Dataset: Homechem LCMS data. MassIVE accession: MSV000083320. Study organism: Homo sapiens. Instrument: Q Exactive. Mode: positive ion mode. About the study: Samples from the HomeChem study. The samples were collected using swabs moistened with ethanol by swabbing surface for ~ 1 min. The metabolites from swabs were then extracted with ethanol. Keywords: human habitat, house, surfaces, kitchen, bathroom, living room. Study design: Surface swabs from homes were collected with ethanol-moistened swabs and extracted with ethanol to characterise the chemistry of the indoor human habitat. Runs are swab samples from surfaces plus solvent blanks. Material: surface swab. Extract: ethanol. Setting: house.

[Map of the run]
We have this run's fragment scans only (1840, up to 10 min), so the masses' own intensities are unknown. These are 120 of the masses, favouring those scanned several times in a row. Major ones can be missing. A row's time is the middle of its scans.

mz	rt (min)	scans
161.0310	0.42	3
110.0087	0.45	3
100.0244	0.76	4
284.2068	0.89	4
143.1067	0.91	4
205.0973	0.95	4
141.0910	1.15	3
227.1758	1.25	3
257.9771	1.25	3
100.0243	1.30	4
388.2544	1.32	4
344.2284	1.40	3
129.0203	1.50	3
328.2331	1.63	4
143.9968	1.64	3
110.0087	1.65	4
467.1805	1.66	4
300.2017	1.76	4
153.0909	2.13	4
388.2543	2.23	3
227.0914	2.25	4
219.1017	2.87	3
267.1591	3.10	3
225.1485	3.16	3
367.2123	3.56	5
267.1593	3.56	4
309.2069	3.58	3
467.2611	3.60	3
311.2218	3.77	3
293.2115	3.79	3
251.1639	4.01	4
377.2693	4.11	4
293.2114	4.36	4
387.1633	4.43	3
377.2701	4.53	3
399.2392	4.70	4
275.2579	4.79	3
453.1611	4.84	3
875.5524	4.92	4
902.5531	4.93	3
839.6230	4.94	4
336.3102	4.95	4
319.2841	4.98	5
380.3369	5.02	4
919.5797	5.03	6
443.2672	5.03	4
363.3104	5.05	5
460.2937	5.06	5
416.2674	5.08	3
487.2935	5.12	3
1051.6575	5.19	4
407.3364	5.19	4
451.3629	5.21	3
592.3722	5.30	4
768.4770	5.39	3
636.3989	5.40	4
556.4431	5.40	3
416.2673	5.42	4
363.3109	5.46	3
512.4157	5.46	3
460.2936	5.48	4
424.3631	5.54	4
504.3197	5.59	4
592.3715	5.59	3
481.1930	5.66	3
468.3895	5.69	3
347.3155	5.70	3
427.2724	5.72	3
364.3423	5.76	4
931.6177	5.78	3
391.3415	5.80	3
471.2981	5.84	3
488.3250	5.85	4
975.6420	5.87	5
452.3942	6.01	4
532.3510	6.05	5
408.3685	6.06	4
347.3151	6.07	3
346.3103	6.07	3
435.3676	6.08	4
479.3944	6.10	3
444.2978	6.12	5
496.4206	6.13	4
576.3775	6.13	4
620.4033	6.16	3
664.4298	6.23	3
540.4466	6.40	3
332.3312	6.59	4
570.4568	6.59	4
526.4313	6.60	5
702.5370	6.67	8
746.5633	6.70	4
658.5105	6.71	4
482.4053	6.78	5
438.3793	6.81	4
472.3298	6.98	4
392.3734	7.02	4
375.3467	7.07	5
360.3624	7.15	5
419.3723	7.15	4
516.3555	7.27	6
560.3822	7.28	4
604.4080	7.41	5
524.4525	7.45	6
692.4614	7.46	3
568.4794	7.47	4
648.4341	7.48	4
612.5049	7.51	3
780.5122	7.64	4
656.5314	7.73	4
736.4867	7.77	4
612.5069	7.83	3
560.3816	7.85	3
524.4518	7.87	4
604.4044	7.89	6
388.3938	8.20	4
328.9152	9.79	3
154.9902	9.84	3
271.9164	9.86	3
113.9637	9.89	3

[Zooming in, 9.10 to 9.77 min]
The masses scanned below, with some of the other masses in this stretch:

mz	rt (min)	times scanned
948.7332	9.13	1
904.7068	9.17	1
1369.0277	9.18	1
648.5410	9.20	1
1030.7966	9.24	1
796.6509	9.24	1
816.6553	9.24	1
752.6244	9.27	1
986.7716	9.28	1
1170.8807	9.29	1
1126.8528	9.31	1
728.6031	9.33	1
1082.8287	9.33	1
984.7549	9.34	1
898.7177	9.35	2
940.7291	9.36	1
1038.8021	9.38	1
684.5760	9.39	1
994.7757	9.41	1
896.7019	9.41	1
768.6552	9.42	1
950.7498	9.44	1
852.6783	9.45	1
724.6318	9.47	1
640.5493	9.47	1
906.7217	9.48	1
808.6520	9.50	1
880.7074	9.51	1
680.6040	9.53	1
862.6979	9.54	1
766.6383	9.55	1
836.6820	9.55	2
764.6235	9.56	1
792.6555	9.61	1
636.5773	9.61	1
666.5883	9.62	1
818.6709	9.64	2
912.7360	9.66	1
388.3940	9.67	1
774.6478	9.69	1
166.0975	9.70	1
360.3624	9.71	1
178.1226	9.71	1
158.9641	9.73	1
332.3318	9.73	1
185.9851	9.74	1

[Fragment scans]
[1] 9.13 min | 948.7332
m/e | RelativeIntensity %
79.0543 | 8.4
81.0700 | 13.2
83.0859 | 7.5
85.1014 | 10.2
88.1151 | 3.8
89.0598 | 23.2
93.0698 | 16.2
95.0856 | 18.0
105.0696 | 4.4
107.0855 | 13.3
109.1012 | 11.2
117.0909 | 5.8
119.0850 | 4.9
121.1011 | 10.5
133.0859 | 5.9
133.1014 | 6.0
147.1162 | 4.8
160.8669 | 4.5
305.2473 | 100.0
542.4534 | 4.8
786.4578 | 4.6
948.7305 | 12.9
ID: Small ions: 107.0855 C8H11+, 95.0856 C7H11+, 93.0698 C7H9+, 89.0598 C4H9O2+, 81.0700 C6H9+.

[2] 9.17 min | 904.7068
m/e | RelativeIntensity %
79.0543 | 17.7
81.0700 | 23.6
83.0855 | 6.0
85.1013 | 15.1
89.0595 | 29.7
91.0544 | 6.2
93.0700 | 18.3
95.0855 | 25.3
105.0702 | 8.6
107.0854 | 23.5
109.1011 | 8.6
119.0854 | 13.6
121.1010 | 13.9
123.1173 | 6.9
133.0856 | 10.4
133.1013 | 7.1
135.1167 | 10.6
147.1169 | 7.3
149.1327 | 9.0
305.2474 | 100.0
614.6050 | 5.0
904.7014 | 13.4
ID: Small ions: 107.0854 C8H11+, 95.0855 C7H11+, 93.0700 C7H9+, 89.0595 C4H9O2+, 81.0700 C6H9+.

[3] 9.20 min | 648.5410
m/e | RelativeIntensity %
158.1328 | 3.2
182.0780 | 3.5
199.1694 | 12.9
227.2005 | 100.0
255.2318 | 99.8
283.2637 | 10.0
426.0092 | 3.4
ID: Formula candidates: C36H74NO8+ 0.88.

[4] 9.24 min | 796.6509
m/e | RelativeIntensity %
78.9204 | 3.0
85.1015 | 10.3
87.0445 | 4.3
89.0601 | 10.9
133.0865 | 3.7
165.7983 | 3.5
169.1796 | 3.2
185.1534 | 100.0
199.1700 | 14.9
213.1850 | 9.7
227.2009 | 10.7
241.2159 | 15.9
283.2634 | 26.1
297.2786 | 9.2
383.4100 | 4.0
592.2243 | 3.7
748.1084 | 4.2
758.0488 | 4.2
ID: Small ions: 89.0601 C4H9O2+, 85.1015 C6H13+.

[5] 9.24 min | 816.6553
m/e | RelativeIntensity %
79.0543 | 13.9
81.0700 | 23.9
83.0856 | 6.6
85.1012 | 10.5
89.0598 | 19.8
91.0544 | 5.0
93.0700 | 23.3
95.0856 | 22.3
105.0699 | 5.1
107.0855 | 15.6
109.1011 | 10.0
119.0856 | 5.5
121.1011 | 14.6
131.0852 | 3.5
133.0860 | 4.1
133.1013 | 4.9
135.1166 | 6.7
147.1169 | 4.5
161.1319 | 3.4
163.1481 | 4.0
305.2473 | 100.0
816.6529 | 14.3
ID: Small ions: 107.0855 C8H11+, 95.0856 C7H11+, 93.0700 C7H9+, 89.0598 C4H9O2+, 81.0700 C6H9+.

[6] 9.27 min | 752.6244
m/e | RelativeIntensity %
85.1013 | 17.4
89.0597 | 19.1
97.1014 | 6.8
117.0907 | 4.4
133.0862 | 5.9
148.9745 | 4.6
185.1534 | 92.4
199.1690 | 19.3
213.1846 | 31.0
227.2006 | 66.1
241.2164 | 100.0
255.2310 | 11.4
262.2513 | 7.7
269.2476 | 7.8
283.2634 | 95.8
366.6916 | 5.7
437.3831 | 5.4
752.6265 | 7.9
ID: Small ions: 97.1014 C7H13+, 89.0597 C4H9O2+, 85.1013 C6H13+. Formula candidates: C41H86NO10+ 0.71.

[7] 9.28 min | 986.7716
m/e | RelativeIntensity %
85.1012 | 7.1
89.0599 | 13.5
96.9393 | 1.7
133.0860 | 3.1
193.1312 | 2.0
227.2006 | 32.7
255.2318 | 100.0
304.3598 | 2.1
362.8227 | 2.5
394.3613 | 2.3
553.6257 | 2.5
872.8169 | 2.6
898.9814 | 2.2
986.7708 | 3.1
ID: Small ions: 89.0599 C4H9O2+, 85.1012 C6H13+.

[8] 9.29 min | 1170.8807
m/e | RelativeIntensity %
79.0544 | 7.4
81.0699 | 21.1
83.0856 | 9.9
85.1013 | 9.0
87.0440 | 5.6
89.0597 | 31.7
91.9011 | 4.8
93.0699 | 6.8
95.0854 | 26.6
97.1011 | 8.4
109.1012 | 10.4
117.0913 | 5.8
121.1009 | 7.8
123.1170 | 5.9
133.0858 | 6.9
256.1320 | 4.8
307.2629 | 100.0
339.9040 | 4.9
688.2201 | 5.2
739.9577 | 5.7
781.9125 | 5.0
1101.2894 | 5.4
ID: Small ions: 109.1012 C8H13+, 95.0854 C7H11+, 89.0597 C4H9O2+, 83.0856 C6H11+, 81.0699 C6H9+.

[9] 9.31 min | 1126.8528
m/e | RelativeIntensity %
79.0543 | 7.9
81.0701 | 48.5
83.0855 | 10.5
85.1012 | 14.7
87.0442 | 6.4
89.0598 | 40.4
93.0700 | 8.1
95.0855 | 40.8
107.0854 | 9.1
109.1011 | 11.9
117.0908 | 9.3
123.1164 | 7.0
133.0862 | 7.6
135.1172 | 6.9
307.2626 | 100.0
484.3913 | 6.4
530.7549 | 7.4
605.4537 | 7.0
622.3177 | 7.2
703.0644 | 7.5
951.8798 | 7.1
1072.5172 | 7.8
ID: Small ions: 109.1011 C8H13+, 95.0855 C7H11+, 89.0598 C4H9O2+, 85.1012 C6H13+, 81.0701 C6H9+.

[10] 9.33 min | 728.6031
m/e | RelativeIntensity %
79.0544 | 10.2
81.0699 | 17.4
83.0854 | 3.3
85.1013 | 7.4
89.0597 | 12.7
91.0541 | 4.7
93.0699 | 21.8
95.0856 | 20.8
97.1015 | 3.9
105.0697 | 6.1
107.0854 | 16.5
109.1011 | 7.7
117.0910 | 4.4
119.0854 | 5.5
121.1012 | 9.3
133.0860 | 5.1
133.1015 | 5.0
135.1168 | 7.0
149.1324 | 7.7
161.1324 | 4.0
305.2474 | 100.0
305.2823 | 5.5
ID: Best ion formula, uncertain: C42H82NO8+.

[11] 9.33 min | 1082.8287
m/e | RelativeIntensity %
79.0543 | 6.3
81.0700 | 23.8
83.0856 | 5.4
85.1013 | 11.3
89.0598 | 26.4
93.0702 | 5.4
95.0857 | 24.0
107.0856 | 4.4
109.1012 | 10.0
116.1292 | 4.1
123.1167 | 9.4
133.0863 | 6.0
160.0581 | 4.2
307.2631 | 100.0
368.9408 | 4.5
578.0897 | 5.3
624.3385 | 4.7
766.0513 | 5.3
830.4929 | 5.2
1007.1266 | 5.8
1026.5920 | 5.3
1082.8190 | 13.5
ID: Small ions: 109.1012 C8H13+, 95.0857 C7H11+, 89.0598 C4H9O2+, 85.1013 C6H13+, 81.0700 C6H9+.

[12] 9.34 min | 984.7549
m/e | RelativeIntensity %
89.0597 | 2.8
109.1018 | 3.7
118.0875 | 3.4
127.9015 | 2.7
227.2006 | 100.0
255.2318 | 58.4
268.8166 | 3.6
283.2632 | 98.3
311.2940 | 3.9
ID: Tentatively CCCCCCCCCCCCCCCC(=O)OCCOCCOCCOCCOCCOCCOCCOCCOCCOCCOCCOCCOC(=O)CCCCCCCCCCC or a related isomer (C52H102O15, [M+NH4]+). Class: Glycerolipids.

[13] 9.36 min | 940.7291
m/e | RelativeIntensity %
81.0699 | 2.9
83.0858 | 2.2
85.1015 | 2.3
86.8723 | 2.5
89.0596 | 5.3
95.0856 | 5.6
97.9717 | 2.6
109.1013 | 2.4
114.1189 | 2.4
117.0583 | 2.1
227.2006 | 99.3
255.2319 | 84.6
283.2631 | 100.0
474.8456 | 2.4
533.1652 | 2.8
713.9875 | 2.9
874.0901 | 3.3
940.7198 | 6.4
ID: Tentatively CCCCCCCCCCCCCCCC(=O)OCCOCCOCCOCCOCCOCCOCCOCCOCCOCCOCCOC(=O)CCCCCCCCCCC or a related isomer (C50H98O14, [M+NH4]+). Class: Glycerolipids.

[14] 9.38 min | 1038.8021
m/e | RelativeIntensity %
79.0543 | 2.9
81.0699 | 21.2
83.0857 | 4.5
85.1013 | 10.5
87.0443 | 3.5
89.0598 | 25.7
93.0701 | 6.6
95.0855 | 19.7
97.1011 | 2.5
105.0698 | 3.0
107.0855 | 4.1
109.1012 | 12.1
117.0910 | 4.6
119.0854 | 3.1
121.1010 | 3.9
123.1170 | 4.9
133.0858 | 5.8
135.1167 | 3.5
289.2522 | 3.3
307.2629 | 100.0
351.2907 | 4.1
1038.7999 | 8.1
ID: Small ions: 109.1012 C8H13+, 95.0855 C7H11+, 89.0598 C4H9O2+, 85.1013 C6H13+, 81.0699 C6H9+.

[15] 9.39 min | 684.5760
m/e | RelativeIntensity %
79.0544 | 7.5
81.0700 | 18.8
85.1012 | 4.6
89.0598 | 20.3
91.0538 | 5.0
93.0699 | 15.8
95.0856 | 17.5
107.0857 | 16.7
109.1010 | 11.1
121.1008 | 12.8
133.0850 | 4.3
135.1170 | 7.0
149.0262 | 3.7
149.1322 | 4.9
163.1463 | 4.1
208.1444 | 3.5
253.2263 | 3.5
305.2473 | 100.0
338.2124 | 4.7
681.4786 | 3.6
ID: Small ions: 107.0857 C8H11+, 95.0856 C7H11+, 93.0699 C7H9+, 89.0598 C4H9O2+, 81.0700 C6H9+. Formula candidates: C40H78NO7+ 0.84. The first would be C40H77NO7 as [M+H]+.

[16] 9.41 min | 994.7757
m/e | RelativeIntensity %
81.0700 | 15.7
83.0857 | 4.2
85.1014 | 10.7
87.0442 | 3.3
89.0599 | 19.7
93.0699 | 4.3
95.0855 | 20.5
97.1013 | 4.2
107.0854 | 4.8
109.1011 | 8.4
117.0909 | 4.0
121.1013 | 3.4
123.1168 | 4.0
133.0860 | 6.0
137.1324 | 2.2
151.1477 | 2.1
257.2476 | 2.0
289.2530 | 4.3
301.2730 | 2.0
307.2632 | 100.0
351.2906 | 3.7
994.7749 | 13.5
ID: Small ions: 109.1011 C8H13+, 95.0855 C7H11+, 89.0599 C4H9O2+, 85.1014 C6H13+, 81.0700 C6H9+.

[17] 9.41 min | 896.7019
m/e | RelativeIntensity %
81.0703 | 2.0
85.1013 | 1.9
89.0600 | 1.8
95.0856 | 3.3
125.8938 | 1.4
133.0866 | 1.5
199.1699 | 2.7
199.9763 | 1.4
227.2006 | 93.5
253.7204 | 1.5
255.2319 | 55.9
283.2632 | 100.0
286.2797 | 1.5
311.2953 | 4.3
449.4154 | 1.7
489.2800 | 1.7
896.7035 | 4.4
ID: Tentatively CCCCCCCCCCCCCCCC(=O)OCCOCCOCCOCCOCCOCCOCCOCCOCCOCCOC(=O)CCCCCCCCCCC or a related isomer (C48H94O13, [M+NH4]+). Class: Glycerolipids.

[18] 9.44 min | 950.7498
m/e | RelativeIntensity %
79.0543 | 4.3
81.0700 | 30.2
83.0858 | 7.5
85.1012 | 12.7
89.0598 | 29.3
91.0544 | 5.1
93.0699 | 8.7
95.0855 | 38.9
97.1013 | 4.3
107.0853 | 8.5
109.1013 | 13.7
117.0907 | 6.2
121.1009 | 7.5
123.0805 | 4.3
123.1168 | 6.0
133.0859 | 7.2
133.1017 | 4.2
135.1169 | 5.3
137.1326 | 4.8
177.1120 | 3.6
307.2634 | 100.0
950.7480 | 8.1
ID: Small ions: 109.1013 C8H13+, 95.0855 C7H11+, 89.0598 C4H9O2+, 85.1012 C6H13+, 81.0700 C6H9+.

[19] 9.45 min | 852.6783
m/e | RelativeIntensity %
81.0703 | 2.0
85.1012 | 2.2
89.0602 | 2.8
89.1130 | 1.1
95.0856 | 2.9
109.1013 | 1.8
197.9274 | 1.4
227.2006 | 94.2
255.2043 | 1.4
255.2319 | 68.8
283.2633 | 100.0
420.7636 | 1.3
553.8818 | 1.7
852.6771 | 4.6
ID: Likely formula C46H90O12 ([M+NH4]+, ion C46H94NO12+). Class: Glycerolipids.
Structure candidates for C46H90O12 [M+NH4]+, most likely first: CCCCCCCCCCCCCCCC(=O)OCCOCCOCCOCCOCCOCCOCCOCCOCCOC(=O)CCCCCCCCCCC (0.48); CCCCCCCCCCCCCC(=O)OCCOCCOCCOCCOCCOCCOCCOCCOCCOC(=O)CCCCCCCCCCCCC (in silico) (0.06); none of these (0.46)

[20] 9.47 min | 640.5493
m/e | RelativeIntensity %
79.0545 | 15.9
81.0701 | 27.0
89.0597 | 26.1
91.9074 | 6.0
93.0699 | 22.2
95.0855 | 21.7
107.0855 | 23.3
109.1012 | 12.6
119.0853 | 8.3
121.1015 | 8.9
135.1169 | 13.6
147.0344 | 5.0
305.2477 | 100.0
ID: Best ion formula, uncertain: C36H75NNaO6+. This ion alone may not settle the call.

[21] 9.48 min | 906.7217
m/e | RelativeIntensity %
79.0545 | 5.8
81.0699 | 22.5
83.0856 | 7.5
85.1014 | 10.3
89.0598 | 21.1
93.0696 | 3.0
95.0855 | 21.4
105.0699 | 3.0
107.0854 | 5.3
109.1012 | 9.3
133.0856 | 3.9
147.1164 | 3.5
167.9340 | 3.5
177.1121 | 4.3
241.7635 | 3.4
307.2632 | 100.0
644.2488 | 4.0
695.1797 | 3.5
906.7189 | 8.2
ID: Small ions: 109.1012 C8H13+, 95.0855 C7H11+, 89.0598 C4H9O2+, 85.1014 C6H13+, 81.0699 C6H9+.

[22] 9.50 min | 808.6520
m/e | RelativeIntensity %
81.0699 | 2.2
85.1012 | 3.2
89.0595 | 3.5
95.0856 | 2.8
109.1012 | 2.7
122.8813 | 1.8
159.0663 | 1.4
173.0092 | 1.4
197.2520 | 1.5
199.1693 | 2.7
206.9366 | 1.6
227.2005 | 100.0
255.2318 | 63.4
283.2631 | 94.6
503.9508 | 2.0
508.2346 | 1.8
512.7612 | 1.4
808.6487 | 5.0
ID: Tentatively CCCCCCCCCCCCCCCC(=O)OCCOCCOCCOCCOCCOCCOCCOCCOC(=O)CCCCCCCCCCC or a related isomer (C44H86O11, [M+NH4]+). Class: Glycerolipids.

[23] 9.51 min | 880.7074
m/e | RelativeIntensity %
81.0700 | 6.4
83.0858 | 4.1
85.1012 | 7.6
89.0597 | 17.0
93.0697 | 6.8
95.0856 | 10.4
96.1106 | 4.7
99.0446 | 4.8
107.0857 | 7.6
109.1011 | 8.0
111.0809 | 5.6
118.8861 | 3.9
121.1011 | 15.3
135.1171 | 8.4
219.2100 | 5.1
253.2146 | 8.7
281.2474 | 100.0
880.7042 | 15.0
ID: Small ions: 135.1171 C10H15+, 121.1011 C9H13+, 109.1011 C8H13+, 95.0856 C7H11+, 89.0597 C4H9O2+.

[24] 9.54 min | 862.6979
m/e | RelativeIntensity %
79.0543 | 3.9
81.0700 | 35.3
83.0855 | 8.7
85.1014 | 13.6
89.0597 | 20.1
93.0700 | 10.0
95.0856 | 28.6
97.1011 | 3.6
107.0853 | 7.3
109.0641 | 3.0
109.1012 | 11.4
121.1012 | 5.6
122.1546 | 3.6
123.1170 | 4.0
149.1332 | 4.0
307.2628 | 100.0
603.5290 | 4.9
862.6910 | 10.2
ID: Small ions: 109.1012 C8H13+, 95.0856 C7H11+, 89.0597 C4H9O2+, 85.1014 C6H13+, 81.0700 C6H9+.

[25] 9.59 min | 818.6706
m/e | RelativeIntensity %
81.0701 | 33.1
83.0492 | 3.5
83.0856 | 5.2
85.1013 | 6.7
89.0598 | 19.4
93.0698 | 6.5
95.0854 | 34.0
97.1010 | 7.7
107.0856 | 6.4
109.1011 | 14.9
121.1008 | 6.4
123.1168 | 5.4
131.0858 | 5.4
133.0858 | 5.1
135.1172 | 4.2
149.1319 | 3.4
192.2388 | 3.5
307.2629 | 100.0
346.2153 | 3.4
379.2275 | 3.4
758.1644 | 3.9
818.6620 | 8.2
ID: Small ions: 109.1011 C8H13+, 97.1010 C7H13+, 95.0854 C7H11+, 89.0598 C4H9O2+, 81.0701 C6H9+.

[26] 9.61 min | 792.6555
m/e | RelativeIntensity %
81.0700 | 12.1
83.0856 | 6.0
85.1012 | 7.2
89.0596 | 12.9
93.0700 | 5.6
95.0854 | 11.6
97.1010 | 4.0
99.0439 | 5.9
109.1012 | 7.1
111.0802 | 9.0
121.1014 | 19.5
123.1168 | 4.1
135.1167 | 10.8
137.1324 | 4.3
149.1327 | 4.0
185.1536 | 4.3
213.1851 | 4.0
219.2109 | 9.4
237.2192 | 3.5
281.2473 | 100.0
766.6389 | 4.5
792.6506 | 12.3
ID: Best ion formula, uncertain: C44H90NO10+. This ion alone may not settle the call.

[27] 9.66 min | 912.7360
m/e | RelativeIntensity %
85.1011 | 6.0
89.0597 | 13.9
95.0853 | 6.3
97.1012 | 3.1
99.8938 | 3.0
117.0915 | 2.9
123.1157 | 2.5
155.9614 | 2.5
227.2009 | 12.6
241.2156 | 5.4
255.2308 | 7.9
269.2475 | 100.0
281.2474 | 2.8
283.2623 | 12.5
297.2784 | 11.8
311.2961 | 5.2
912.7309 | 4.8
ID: Small ions: 95.0853 C7H11+, 89.0597 C4H9O2+, 85.1011 C6H13+.

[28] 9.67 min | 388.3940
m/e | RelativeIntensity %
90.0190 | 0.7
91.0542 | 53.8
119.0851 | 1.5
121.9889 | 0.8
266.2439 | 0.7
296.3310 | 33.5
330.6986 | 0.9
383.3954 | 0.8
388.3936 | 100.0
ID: Composition C27H50N+; not identified further. Class: Benzene and substituted derivatives.

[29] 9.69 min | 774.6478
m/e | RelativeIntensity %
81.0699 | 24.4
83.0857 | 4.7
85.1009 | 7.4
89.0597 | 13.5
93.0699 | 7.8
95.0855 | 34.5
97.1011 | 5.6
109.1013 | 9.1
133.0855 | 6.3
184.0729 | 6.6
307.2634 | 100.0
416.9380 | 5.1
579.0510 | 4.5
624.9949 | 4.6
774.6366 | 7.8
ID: Small ions: 109.1013 C8H13+, 95.0855 C7H11+, 93.0699 C7H9+, 89.0597 C4H9O2+, 81.0699 C6H9+.

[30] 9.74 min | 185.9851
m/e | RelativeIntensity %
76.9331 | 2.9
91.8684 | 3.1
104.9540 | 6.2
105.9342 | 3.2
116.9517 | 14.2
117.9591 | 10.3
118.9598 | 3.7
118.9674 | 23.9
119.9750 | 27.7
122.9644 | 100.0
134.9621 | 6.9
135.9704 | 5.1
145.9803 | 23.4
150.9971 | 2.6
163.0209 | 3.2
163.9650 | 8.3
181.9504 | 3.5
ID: Reads as inorganic or metal-containing ion.

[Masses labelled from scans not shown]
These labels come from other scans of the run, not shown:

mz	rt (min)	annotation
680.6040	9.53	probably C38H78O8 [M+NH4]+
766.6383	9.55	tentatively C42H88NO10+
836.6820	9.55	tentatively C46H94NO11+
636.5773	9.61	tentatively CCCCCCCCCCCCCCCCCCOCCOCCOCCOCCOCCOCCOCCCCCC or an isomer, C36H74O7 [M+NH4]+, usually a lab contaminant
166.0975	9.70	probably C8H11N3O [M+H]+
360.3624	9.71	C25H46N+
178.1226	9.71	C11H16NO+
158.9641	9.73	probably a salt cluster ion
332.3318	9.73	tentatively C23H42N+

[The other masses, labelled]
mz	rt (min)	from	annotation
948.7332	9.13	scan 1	no label
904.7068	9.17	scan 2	no label
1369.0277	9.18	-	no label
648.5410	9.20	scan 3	no label
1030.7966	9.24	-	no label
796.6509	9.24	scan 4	no label
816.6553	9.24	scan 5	no label
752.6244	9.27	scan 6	no label
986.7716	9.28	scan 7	no label
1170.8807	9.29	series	likely an ethoxylated polymer, one of a series 44.026 Da apart in neutral mass
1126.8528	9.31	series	likely an ethoxylated polymer, one of a series 44.026 Da apart in neutral mass
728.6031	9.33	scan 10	tentatively C42H82NO8+
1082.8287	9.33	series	likely an ethoxylated polymer, one of a series 44.026 Da apart in neutral mass
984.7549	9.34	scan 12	tentatively CCCCCCCCCCCCCCCC(=O)OCCOCCOCCOCCOCCOCCOCCOCCOCCOCCOCCOCCOC(=O)CCCCCCCCCCC or an isomer, C52H102O15 [M+NH4]+, usually a lab contaminant
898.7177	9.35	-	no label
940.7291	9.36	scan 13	tentatively CCCCCCCCCCCCCCCC(=O)OCCOCCOCCOCCOCCOCCOCCOCCOCCOCCOCCOC(=O)CCCCCCCCCCC or an isomer, C50H98O14 [M+NH4]+, usually a lab contaminant
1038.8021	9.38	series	likely an ethoxylated polymer, one of a series 44.026 Da apart in neutral mass
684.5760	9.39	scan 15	no label
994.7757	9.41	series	likely an ethoxylated polymer, one of a series 44.026 Da apart in neutral mass
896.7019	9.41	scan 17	tentatively CCCCCCCCCCCCCCCC(=O)OCCOCCOCCOCCOCCOCCOCCOCCOCCOCCOC(=O)CCCCCCCCCCC or an isomer, C48H94O13 [M+NH4]+, usually a lab contaminant
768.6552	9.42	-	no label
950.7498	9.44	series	likely an ethoxylated polymer, one of a series 44.026 Da apart in neutral mass
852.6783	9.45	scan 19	probably C46H90O12 [M+NH4]+
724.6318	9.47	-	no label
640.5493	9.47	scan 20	tentatively C36H75NNaO6+
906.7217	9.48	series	likely an ethoxylated polymer, one of a series 44.026 Da apart in neutral mass
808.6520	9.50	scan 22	tentatively CCCCCCCCCCCCCCCC(=O)OCCOCCOCCOCCOCCOCCOCCOCCOC(=O)CCCCCCCCCCC or an isomer, C44H86O11 [M+NH4]+, usually a lab contaminant
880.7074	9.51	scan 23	no label
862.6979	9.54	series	likely an ethoxylated polymer, one of a series 44.026 Da apart in neutral mass
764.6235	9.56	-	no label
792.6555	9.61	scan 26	tentatively C44H90NO10+
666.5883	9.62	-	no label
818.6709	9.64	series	likely an ethoxylated polymer, one of a series 44.026 Da apart in neutral mass
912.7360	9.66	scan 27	no label
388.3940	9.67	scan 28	C27H50N+
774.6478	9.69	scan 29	no label
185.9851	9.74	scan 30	probably an inorganic or metal-containing ion